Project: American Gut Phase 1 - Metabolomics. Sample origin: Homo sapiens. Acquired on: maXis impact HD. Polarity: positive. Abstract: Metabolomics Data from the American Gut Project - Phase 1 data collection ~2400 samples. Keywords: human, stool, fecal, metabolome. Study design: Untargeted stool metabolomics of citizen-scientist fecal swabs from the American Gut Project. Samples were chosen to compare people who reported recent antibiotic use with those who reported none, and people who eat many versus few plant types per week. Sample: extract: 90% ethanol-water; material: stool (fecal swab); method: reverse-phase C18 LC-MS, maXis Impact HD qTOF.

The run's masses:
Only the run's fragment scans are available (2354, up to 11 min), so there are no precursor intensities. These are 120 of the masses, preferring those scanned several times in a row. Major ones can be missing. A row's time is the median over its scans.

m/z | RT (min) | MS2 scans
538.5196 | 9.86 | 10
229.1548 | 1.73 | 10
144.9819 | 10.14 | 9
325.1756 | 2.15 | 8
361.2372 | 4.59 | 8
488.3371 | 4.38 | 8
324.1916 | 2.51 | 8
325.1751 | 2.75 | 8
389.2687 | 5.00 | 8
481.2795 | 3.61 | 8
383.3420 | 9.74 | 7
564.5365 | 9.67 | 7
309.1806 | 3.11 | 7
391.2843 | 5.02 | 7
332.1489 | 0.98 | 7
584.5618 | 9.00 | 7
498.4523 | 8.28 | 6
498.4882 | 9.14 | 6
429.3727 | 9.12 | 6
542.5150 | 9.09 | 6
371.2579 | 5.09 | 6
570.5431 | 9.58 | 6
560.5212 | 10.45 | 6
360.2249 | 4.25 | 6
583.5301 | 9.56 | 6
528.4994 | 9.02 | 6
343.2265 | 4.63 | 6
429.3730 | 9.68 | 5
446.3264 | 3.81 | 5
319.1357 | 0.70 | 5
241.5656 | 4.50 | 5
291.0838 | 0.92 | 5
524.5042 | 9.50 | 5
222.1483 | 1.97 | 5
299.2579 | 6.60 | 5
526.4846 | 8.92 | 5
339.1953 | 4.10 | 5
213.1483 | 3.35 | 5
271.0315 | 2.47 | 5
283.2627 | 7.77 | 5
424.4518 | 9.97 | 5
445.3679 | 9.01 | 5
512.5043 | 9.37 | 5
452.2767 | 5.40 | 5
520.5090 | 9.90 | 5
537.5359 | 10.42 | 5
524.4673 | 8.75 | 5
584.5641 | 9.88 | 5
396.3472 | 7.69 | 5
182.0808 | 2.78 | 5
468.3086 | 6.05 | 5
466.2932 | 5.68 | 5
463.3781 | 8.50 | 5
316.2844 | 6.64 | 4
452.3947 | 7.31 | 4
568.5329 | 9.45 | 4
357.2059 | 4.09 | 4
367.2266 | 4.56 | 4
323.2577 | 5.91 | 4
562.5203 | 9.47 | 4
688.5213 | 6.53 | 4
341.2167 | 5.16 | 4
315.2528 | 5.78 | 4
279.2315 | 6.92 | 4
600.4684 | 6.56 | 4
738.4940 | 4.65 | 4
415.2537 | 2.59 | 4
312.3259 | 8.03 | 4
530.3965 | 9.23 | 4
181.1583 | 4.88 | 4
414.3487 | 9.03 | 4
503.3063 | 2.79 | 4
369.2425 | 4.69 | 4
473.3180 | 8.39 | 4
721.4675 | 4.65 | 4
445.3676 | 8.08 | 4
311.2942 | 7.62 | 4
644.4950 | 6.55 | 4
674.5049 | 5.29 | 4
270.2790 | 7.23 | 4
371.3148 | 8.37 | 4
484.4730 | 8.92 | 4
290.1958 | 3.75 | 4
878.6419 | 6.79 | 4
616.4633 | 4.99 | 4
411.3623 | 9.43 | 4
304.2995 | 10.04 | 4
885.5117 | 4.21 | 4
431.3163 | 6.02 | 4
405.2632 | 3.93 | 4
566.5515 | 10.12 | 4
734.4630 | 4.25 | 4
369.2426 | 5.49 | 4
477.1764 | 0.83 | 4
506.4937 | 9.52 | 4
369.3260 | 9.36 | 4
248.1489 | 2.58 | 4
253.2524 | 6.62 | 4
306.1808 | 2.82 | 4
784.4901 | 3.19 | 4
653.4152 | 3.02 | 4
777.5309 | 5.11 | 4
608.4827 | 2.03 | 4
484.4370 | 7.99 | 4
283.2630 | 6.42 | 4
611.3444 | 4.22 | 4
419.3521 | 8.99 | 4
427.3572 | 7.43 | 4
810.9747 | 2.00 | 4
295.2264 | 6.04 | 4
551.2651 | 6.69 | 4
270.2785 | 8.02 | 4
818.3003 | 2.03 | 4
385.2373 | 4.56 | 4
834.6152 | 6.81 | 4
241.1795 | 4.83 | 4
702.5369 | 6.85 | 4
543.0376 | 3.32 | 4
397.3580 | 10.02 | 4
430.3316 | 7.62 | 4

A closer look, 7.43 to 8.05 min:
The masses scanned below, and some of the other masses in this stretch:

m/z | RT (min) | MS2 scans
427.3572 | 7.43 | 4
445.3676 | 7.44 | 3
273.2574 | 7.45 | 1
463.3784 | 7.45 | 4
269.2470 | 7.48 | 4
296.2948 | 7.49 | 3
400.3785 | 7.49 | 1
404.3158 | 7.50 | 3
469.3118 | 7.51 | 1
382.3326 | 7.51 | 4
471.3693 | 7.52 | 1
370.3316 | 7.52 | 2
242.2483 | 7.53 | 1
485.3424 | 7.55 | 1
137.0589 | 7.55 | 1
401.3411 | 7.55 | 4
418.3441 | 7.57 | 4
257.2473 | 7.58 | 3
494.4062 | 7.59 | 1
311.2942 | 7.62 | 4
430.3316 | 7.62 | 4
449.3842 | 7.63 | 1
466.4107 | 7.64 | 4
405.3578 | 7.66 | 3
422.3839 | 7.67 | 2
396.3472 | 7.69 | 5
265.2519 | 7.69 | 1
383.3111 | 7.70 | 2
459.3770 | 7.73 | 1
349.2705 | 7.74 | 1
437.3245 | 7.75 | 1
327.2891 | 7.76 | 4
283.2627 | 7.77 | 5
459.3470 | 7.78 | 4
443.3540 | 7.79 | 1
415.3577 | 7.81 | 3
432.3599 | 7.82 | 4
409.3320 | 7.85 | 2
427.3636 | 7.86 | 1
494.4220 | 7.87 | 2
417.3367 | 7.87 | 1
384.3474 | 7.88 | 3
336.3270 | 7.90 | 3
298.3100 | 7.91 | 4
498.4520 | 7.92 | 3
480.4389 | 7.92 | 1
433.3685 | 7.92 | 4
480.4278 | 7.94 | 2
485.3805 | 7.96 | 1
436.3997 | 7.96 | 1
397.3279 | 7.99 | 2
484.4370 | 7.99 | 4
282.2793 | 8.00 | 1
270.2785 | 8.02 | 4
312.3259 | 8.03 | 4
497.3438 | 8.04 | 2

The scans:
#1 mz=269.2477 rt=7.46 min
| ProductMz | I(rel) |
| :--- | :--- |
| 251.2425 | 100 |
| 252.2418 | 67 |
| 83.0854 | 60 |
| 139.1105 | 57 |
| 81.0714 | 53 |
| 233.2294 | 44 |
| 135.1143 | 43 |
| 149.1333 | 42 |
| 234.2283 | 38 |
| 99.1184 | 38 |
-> Ion formula probably C17H33O2+. Much of the strong signal is not assigned to this ion.

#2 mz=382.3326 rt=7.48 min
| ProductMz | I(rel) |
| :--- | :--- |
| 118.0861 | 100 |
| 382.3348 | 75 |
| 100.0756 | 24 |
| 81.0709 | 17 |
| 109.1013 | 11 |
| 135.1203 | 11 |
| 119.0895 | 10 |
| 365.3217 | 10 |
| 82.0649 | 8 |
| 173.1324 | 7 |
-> Formula candidates: C23H44NO3+, score 0.55. If right, neutral C23H43NO3, [M+H]+. Under C23H44NO3+: peaks explained: 173.1324 C13H17+, 118.0861 C5H12NO2+, 109.1013 C8H13+, 100.0756 C5H10NO+, 82.0649 C5H8N+. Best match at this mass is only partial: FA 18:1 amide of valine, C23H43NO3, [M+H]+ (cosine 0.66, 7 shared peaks).

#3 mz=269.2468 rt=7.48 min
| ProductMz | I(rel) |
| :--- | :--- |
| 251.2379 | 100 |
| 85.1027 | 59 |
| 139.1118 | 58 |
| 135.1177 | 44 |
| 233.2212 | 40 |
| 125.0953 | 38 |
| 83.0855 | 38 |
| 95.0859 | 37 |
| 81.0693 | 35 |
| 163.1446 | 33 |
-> Composition C17H33O2+; not identified further.

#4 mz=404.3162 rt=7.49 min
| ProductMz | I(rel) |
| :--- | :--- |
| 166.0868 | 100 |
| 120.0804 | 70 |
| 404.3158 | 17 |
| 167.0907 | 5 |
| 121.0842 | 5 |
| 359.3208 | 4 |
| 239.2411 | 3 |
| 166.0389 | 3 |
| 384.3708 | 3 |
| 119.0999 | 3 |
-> C25H42NO3+; most likely C25H41NO3 as [M+H]+. No structure assigned. This scan alone may not settle the call.
Structure candidates for C25H41NO3 [M+H]+, most likely first:
  Phe-C16:0, CCCCCCCCCCCCCCCC(=O)NC(Cc1ccccc1)C(=O)O: 0.18
  something else: 0.82
Peaks:
  404.3158: C25H42NO3+ precursor
  166.0868: C9H12NO2+
  120.0804: C8H10N+

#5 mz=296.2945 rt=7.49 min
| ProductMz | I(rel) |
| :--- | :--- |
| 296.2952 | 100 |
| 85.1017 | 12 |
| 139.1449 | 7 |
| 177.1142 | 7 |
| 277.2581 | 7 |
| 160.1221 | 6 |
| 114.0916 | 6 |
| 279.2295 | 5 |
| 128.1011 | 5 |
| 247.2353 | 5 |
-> Ion formula probably C19H38NO+.

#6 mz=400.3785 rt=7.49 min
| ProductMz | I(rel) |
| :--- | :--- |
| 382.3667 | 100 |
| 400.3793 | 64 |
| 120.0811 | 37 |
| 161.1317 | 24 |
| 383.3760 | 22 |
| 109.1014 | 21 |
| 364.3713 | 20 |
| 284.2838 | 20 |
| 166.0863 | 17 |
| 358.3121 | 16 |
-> Composition C24H50NO3+; not identified further.
Peaks:
  400.3793: C24H50NO3+ precursor
  382.3667: C24H48NO2+
  161.1317: C12H17+
  120.0811: C8H10N+
  109.1014: C8H13+

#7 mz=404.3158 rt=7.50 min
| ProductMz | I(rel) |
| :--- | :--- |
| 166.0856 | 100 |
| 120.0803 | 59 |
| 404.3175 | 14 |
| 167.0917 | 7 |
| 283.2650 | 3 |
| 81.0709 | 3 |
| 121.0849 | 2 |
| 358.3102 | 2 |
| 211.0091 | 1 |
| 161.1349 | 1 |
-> Tentatively Phe-C16:0, CCCCCCCCCCCCCCCC(=O)NC(Cc1ccccc1)C(=O)O or a related isomer (C25H41NO3, [M+H]+). Class: Carboxylic acids and derivatives. This scan alone may not settle the call.
Structure candidates for C25H41NO3 [M+H]+, most likely first:
  Phe-C16:0, CCCCCCCCCCCCCCCC(=O)NC(Cc1ccccc1)C(=O)O: 0.26
  something else: 0.74
Peaks:
  404.3175: C25H42NO3+ precursor
  166.0856: C9H12NO2+
  120.0803: C8H10N+

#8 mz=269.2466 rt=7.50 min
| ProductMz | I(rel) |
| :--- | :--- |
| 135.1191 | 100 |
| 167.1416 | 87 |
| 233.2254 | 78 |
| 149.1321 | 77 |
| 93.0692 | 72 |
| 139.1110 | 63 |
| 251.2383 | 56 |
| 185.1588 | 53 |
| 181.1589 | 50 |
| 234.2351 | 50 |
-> Composition C17H33O2+; not identified further.

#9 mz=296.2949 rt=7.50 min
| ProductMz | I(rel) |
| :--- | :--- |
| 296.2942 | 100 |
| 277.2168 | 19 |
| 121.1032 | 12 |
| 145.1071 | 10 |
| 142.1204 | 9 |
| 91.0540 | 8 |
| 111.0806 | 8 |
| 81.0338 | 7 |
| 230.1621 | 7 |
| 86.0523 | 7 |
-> Ion formula probably C19H38NO+. This scan alone may not settle the call.

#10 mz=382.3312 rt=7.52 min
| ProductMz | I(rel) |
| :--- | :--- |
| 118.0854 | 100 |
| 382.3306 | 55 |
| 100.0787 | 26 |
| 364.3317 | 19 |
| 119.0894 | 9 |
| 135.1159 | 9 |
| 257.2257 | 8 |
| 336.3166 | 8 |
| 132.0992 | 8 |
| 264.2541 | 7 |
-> A weak lead: FA 18:1 amide of valine, C23H43NO3, [M+H]+.
Peaks:
  382.3306: C23H44NO3+ precursor
  135.1159: C10H15+
  118.0854: C5H12NO2+

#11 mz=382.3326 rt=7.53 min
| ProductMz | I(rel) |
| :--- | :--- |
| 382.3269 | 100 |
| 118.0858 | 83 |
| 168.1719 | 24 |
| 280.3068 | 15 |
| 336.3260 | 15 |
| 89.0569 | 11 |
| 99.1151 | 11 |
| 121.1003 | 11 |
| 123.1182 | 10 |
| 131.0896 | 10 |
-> Precursor loses CH2O2 to 336.3260. Formula candidates: C23H44NO3+, score 0.53. If right, neutral C23H43NO3, [M+H]+. Under C23H44NO3+: fragments: 336.3260 C22H42NO+, 121.1003 C9H13+, 118.0858 C5H12NO2+. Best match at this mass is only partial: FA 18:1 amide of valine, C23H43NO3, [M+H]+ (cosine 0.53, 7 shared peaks).

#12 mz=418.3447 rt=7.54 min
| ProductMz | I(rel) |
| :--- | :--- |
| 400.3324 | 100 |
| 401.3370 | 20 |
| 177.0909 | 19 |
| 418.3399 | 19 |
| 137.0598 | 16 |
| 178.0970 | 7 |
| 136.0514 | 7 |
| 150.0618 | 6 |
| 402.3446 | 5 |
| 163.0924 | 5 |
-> Small ions: 137.0598 C8H9O2+. Formula candidates: C23H49NO3P+, score 0.24.

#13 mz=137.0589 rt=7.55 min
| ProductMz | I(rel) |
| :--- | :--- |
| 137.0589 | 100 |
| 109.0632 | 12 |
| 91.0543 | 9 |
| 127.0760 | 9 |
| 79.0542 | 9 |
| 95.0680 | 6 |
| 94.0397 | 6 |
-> Ion formula probably C8H9O2+. This scan alone may not settle the call.

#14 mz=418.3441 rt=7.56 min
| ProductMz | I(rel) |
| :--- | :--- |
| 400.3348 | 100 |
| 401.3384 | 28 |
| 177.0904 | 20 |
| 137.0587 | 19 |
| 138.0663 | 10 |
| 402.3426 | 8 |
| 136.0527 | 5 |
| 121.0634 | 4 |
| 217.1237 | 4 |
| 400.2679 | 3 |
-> Ion formula probably C25H44N3O2+. This scan alone may not settle the call.

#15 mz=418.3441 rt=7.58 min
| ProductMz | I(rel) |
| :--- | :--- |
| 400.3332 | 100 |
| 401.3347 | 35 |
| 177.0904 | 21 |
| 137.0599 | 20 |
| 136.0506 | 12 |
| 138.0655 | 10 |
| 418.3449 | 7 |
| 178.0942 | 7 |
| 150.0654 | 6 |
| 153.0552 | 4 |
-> Ion formula probably C25H44N3O2+. This scan alone may not settle the call.
Peaks:
  418.3449: C25H44N3O2+ precursor
  400.3332: C25H42N3O+
  177.0904: C11H13O2+
  150.0654: C7H8N3O+
  137.0599: C8H9O2+
  136.0506: C6H6N3O+

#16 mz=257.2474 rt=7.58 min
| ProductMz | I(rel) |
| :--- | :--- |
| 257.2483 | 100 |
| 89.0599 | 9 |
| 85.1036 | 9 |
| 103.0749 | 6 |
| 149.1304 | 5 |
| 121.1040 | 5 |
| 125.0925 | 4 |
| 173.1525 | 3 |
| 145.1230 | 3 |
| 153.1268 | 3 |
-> Composition C16H33O2+; not identified further.

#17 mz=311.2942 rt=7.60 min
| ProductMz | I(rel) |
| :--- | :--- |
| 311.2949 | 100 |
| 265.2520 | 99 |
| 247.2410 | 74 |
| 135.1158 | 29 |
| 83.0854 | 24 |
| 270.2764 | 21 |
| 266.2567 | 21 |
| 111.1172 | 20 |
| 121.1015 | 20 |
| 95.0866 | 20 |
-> C20H39O2+; most likely C20H38O2 as [M+H]+. No structure assigned. This scan alone may not settle the call.
Peaks:
  311.2949: C20H39O2+ precursor
  265.2520: C18H33O+
  247.2410: C18H31+
  135.1158: C10H15+
  121.1015: C9H13+
  111.1172: C8H15+
  83.0854: C6H11+

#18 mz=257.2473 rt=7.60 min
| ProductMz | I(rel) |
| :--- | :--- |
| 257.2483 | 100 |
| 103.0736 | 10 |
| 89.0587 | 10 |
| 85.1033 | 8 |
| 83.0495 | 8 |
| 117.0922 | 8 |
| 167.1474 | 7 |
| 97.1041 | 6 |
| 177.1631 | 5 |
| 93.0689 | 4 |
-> Composition C16H33O2+; not identified further.

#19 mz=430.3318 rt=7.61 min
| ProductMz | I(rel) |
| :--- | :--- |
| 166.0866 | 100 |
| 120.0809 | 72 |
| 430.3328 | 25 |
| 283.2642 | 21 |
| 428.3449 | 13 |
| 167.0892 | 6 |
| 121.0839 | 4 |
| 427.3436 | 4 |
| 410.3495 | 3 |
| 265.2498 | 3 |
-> A weak lead: FA 18:1 amide of phenylalanine, C27H43NO3, [M+H]+.
Peaks:
  430.3328: C27H44NO3+ precursor
  166.0866: C9H12NO2+
  120.0809: C8H10N+

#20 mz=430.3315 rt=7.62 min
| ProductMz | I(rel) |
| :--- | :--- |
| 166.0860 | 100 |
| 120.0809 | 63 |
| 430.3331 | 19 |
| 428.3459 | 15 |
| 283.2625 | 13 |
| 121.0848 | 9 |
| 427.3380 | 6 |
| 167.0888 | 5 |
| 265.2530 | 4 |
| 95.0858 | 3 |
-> A weak lead: FA 18:1 amide of phenylalanine, C27H43NO3, [M+H]+.
Peaks:
  430.3331: C27H44NO3+ precursor
  283.2625: C18H35O2+
  166.0860: C9H12NO2+
  120.0809: C8H10N+

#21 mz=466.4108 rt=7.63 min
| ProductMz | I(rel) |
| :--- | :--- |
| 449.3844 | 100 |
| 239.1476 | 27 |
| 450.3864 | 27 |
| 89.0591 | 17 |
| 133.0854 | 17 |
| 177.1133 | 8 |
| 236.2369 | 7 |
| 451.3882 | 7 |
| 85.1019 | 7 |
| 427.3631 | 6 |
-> Tentatively CCCCCCCCCCCCCCCOCCOCCOCCOCCOCCO or a related isomer (C25H52O6, [M+NH4]+). Class: Organooxygen compounds.
Peaks:
  449.3844: C25H53O6+
  239.1476: C10H23O6+
  236.2369: C16H30N+
  85.1019: C6H13+

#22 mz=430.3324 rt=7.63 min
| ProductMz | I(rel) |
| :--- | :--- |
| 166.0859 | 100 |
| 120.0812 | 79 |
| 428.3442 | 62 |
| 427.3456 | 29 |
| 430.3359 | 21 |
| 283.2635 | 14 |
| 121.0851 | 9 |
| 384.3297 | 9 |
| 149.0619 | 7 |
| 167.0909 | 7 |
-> A weak lead: FA 18:1 amide of phenylalanine, C27H43NO3, [M+H]+.
Peaks:
  430.3359: C27H44NO3+ precursor
  283.2635: C18H35O2+
  166.0859: C9H12NO2+
  120.0812: C8H10N+

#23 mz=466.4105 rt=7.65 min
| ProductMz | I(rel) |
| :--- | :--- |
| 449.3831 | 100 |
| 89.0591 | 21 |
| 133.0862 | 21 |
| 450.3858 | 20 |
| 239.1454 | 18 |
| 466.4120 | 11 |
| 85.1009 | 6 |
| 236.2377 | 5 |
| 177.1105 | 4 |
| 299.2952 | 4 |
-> Tentatively CCCCCCCCCCCCCCCOCCOCCOCCOCCOCCO or a related isomer (C25H52O6, [M+NH4]+). Class: Organooxygen compounds.
Peaks:
  466.4120: C25H56NO6+ precursor
  449.3831: C25H53O6+
  236.2377: C16H30N+
  85.1009: C6H13+

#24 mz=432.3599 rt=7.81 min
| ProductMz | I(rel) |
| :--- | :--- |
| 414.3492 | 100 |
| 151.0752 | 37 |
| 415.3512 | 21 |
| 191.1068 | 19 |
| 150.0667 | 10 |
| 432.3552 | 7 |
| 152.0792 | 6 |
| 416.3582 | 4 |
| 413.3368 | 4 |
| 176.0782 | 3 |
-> Ion formula probably C26H46N3O2+. This scan alone may not settle the call.
Peaks:
  432.3552: C26H46N3O2+ precursor
  414.3492: C26H44N3O+
  191.1068: C12H15O2+
  151.0752: C9H11O2+
  150.0667: C7H8N3O+

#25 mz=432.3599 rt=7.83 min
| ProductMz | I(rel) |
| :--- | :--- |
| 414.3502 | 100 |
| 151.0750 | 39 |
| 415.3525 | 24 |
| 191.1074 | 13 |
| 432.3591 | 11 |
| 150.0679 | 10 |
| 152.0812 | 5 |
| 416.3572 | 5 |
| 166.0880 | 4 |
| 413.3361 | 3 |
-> Ion formula probably C26H46N3O2+. This scan alone may not settle the call.

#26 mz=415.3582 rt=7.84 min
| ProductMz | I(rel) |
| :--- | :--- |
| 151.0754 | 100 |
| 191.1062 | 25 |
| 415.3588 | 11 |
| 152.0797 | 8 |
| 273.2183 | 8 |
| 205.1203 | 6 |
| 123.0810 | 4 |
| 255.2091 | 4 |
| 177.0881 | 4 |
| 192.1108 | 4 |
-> Composition C28H47O2+; not identified further. This scan alone may not settle the call.
Structure candidates for C28H46O2 [M+H]+, most likely first:
  CC(=CCCC1(C)CCc2cc(O)c(C)c(C)c2O1)CCCC(C)CCCC(C)C: 0.08
  dehydro-gamma-tocopherol, Cc1c(O)cc2c(c1C)OC(C)(CCCC(C)CCCC(C)CCCC(C)C)C=C2: 0.07
  CC(=CCCC(C)CCCC1(C)CCc2cc(O)c(C)c(C)c2O1)CCCC(C)C: 0.07
  CC(C)=CCCC(C)CCCC(C)CCCC1(C)CCc2cc(O)c(C)c(C)c2O1: 0.07
  CC(=CCCC(C)CCCC1(C)CCc2c(C)c(O)cc(C)c2O1)CCCC(C)C: 0.05
  something else: 0.66
Peaks:
  415.3588: C28H47O2+ precursor
  191.1062: C12H15O2+
  151.0754: C9H11O2+
  123.0810: C8H11O+

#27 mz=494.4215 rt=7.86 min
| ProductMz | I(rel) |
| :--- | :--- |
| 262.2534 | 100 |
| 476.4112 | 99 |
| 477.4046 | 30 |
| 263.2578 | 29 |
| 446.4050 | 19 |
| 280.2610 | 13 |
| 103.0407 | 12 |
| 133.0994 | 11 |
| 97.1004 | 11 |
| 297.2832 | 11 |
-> Precursor loses H2O to 476.4112. Formula candidates: C30H56NO4+, score 0.82. If right, neutral C30H55NO4, [M+H]+. Under C30H56NO4+: assigned ions: 476.4112 C30H54NO3+, 262.2534 C18H32N+, 97.1004 C7H13+.

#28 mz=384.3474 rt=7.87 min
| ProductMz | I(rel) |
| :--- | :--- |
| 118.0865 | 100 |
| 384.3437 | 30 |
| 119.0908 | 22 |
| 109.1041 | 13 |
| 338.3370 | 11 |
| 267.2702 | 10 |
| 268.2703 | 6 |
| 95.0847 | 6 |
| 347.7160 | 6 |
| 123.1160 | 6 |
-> Tentatively N-Stearoyl valine, CCCCCCCCCCCCCCCCCC(=O)NC(C(=O)O)C(C)C or a related isomer (C23H45NO3, [M+H]+). Class: Carboxylic acids and derivatives.
Structure candidates for C23H45NO3 [M+H]+, most likely first:
  N-Stearoyl valine, CCCCCCCCCCCCCCCCCC(=O)NC(C(=O)O)C(C)C: 0.14
  2-(octadecanoylamino)pentanoic acid, CCCCCCCCCCCCCCCCCC(=O)NC(CCC)C(=O)O: 0.06
  something else: 0.80
Peaks:
  384.3437: C23H46NO3+ precursor
  123.1160: C9H15+
  118.0865: C5H12NO2+
  95.0847: C7H11+

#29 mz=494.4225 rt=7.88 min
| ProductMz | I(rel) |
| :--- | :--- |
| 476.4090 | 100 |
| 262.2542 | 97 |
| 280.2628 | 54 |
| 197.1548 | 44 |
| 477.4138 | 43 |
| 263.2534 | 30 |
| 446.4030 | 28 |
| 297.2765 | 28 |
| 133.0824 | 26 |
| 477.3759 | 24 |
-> Unknown.

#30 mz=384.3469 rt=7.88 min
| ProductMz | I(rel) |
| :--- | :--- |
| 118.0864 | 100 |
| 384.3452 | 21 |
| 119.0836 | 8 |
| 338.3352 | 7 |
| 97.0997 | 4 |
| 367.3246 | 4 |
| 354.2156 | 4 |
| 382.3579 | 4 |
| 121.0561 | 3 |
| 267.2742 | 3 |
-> Tentatively N-Stearoyl valine, CCCCCCCCCCCCCCCCCC(=O)NC(C(=O)O)C(C)C or a related isomer (C23H45NO3, [M+H]+). Class: Carboxylic acids and derivatives.
Peaks:
  384.3452: C23H46NO3+ precursor
  118.0864: C5H12NO2+

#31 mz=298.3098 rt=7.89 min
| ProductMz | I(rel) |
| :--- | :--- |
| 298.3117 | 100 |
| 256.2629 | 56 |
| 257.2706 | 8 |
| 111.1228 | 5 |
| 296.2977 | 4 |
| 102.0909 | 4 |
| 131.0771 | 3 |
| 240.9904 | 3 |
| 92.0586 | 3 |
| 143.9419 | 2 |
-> C19H40NO+; most likely C19H39NO as [M+H]+. No structure assigned. Class: Fatty Acyls. This scan alone may not settle the call.
Structure candidates for C19H39NO [M+H]+, most likely first:
  Hexadecanoic acid propylamide, CCCCCCCCCCCCCCCC(=O)NCCC: 0.20
  N,N-dimethylheptadecanamide, CCCCCCCCCCCCCCCCC(=O)N(C)C: 0.10
  something else: 0.70
Peaks:
  298.3117: C19H40NO+ precursor
  256.2629: C16H34NO+
  102.0909: C5H12NO+

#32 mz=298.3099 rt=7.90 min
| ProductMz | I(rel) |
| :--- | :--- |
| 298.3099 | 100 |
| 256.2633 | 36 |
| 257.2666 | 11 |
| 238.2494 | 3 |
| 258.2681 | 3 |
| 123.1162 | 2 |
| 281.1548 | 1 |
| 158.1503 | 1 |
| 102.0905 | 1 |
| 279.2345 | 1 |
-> C19H40NO+; most likely C19H39NO as [M+H]+. No structure assigned. This scan alone may not settle the call.
Structure candidates for C19H39NO [M+H]+, most likely first:
  Hexadecanoic acid propylamide, CCCCCCCCCCCCCCCC(=O)NCCC: 0.16
  Palmitoylisopropylamide, CCCCCCCCCCCCCCCC(=O)NC(C)C: 0.05
  something else: 0.79
Peaks:
  298.3099: C19H40NO+ precursor
  256.2633: C16H34NO+
  123.1162: C9H15+

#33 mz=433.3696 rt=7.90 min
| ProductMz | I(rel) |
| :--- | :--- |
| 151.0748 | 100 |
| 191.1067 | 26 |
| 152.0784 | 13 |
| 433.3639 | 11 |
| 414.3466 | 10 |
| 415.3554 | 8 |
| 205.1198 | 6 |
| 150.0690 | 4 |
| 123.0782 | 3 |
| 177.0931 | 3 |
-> Formula candidates: C25H53O3S+, score 0.10.

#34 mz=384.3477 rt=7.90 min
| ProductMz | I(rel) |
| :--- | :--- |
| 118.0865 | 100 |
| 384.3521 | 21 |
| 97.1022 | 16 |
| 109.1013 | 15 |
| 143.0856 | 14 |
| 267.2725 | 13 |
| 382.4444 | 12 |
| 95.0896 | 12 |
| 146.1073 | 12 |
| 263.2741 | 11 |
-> C23H46NO3+; most likely C23H45NO3 as [M+H]+. No structure assigned. Class: Carboxylic acids and derivatives.
Structure candidates for C23H45NO3 [M+H]+, most likely first:
  N-Stearoyl valine, CCCCCCCCCCCCCCCCCC(=O)NC(C(=O)O)C(C)C: 0.12
  2-(octadecanoylamino)pentanoic acid, CCCCCCCCCCCCCCCCCC(=O)NC(CCC)C(=O)O: 0.08
  something else: 0.80
Peaks:
  263.2741: C19H35+
  143.0856: C11H11+
  118.0865: C5H12NO2+
  109.1013: C8H13+

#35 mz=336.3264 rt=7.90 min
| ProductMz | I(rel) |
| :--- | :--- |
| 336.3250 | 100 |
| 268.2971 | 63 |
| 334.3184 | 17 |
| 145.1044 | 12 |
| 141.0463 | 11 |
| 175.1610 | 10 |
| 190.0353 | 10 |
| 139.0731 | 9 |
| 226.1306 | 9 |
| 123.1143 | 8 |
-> Ion formula probably C22H42NO+. This scan alone may not settle the call.

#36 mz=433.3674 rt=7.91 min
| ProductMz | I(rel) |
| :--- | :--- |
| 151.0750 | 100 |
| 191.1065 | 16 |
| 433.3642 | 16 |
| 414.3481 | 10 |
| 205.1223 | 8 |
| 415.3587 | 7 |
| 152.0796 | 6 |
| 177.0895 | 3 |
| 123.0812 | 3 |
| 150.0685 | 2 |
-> Ion formula probably C28H49O3+. This scan alone may not settle the call.
Peaks:
  414.3481: C28H46O2+•
  205.1223: C13H17O2+
  191.1065: C12H15O2+
  151.0750: C9H11O2+

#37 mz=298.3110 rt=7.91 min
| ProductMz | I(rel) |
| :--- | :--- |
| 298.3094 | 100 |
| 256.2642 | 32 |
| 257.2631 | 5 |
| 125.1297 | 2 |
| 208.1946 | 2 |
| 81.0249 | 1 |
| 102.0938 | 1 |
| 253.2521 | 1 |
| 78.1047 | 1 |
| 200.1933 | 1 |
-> C19H40NO+; most likely C19H39NO as [M+H]+. No structure assigned. This scan alone may not settle the call.
Peaks:
  298.3094: C19H40NO+ precursor
  256.2642: C16H34NO+
  253.2521: C17H33O+

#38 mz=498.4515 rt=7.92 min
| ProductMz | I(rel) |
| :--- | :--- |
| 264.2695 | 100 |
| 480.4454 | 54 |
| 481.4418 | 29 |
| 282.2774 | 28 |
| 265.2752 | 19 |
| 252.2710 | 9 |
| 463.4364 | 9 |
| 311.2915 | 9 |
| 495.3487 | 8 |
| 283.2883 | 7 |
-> Composition C30H60NO4+; not identified further.

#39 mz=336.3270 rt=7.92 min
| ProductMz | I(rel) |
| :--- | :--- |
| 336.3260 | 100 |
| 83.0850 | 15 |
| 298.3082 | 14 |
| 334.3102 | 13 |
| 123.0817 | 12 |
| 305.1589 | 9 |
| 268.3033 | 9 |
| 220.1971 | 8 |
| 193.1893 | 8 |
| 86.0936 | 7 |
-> Ion formula probably C22H42NO+. This scan alone may not settle the call.

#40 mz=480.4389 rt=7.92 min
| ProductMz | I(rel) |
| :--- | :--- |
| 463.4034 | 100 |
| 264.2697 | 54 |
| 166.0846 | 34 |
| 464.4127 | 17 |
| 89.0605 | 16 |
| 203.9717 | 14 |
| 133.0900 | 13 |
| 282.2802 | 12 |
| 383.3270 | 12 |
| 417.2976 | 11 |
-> ceramide; Cer 18:1;O2/12:1; C30H57NO3; [M+H]+.

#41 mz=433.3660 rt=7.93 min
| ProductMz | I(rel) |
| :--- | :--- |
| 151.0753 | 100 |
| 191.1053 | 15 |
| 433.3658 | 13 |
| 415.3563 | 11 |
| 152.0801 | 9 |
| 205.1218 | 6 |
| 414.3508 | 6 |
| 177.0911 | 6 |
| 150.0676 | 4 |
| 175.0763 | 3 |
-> C28H49O3+; most likely C28H48O3 as [M+H]+. No structure assigned. Class: Prenol lipids.
Peaks:
  433.3658: C28H49O3+ precursor
  415.3563: C28H47O2+
  205.1218: C13H17O2+
  177.0911: C11H13O2+
  151.0753: C9H11O2+

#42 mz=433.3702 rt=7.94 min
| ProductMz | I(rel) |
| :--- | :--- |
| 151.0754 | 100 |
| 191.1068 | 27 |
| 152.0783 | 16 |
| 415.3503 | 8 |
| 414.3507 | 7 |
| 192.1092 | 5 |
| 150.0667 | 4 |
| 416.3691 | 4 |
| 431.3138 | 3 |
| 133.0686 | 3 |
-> Small ions: 151.0754 C9H11O2+. Formula candidates: C25H53O3S+, score 0.10.

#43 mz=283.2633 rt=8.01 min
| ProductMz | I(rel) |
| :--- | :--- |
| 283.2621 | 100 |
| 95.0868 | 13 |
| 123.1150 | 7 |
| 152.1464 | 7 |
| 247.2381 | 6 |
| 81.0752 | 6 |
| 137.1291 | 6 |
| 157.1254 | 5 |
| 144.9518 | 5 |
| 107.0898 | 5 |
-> Composition C18H35O2+; not identified further. This scan alone may not settle the call.

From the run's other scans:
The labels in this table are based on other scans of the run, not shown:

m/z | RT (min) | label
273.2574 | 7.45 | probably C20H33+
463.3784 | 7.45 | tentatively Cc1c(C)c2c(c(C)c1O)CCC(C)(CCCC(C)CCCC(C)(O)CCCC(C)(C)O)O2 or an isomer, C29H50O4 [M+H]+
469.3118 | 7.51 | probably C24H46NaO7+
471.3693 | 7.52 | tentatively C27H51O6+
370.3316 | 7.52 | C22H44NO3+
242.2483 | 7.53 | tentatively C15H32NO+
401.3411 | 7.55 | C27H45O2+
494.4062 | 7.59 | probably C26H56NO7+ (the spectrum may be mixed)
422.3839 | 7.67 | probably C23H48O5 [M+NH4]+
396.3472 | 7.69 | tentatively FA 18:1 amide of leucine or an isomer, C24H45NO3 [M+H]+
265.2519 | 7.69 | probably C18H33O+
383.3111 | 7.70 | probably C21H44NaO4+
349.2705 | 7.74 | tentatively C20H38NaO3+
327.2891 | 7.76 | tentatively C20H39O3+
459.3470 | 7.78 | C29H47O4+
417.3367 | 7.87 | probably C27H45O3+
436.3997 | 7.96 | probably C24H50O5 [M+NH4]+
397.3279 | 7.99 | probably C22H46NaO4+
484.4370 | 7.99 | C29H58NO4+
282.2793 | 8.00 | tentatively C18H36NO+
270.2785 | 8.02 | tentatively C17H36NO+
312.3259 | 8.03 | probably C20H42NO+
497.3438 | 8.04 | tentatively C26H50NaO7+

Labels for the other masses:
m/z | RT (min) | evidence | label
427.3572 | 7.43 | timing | probably [M+H-2H2O]+ of the molecule that gives 463.3784 (C29H50O4)
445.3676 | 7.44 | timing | probably [M+H-H2O]+ of the molecule that gives 463.3784 (C29H50O4)
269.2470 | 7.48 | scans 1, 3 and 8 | tentatively C17H33O2+ (the spectrum may be mixed)
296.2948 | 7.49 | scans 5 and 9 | tentatively C19H38NO+
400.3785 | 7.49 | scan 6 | C24H50NO3+
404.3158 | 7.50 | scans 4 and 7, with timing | tentatively Phe-C16:0 or an isomer, C25H41NO3 [M+H]+, though it may just be [M+Na]+ of the molecule that gives 382.3326 (tentatively FA 18:1 amide of valine)
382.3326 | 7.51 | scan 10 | tentatively FA 18:1 amide of valine, C23H43NO3 [M+H]+
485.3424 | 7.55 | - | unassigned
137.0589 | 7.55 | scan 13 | tentatively C8H9O2+
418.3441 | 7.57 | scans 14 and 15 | tentatively C25H44N3O2+
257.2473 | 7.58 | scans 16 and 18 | probably C16H33O2+
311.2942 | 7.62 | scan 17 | probably C20H38O2 [M+H]+
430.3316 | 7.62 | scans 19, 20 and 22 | tentatively FA 18:1 amide of phenylalanine, C27H43NO3 [M+H]+
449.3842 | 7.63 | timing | probably [M+H]+ of the molecule that gives 466.4107 (tentatively CCCCCCCCCCCCCCCOCCOCCOCCOCCOCCO or an isomer), usually a lab contaminant
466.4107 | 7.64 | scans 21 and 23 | tentatively CCCCCCCCCCCCCCCOCCOCCOCCOCCOCCO or an isomer, C25H52O6 [M+NH4]+, usually a lab contaminant
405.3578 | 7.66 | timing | probably [M+H]+ of the molecule that gives 422.3839 (C23H48O5)
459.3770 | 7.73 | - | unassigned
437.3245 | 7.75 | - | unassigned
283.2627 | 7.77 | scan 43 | probably C18H35O2+
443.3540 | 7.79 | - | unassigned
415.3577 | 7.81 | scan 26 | probably C28H47O2+
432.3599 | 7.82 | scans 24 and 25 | tentatively C26H46N3O2+
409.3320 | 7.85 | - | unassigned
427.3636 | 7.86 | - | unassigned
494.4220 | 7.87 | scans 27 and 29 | unassigned
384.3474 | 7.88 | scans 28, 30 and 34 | tentatively N-Stearoyl valine or an isomer, C23H45NO3 [M+H]+
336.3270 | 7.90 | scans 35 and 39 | tentatively C22H42NO+
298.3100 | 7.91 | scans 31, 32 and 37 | probably C19H39NO [M+H]+
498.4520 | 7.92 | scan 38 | probably C30H60NO4+
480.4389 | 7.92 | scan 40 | Cer 18:1;O2/12:1, C30H57NO3 [M+H]+
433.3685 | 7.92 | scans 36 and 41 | probably C28H48O3 [M+H]+
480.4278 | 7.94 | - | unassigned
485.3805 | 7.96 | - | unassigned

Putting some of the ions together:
- At 7.45 min, 3 masses probably come from one molecule, tentatively Cc1c(C)c2c(c(C)c1O)CCC(C)(CCCC(C)CCCC(C)(O)CCCC(C)(C)O)O2 or an isomer (C29H50O4): 463.3784 [M+H]+, 445.3676 [M+H-H2O]+ and 427.3572 [M+H-2H2O]+.
- At 7.64 min, 2 masses probably come from one molecule, tentatively CCCCCCCCCCCCCCCOCCOCCOCCOCCOCCO or an isomer (C25H52O6), usually a lab contaminant: 466.4107 [M+NH4]+ and 449.3842 [M+H]+.
- At 7.67 min, 2 masses probably come from one molecule, C23H48O5: 422.3839 [M+NH4]+ and 405.3578 [M+H]+.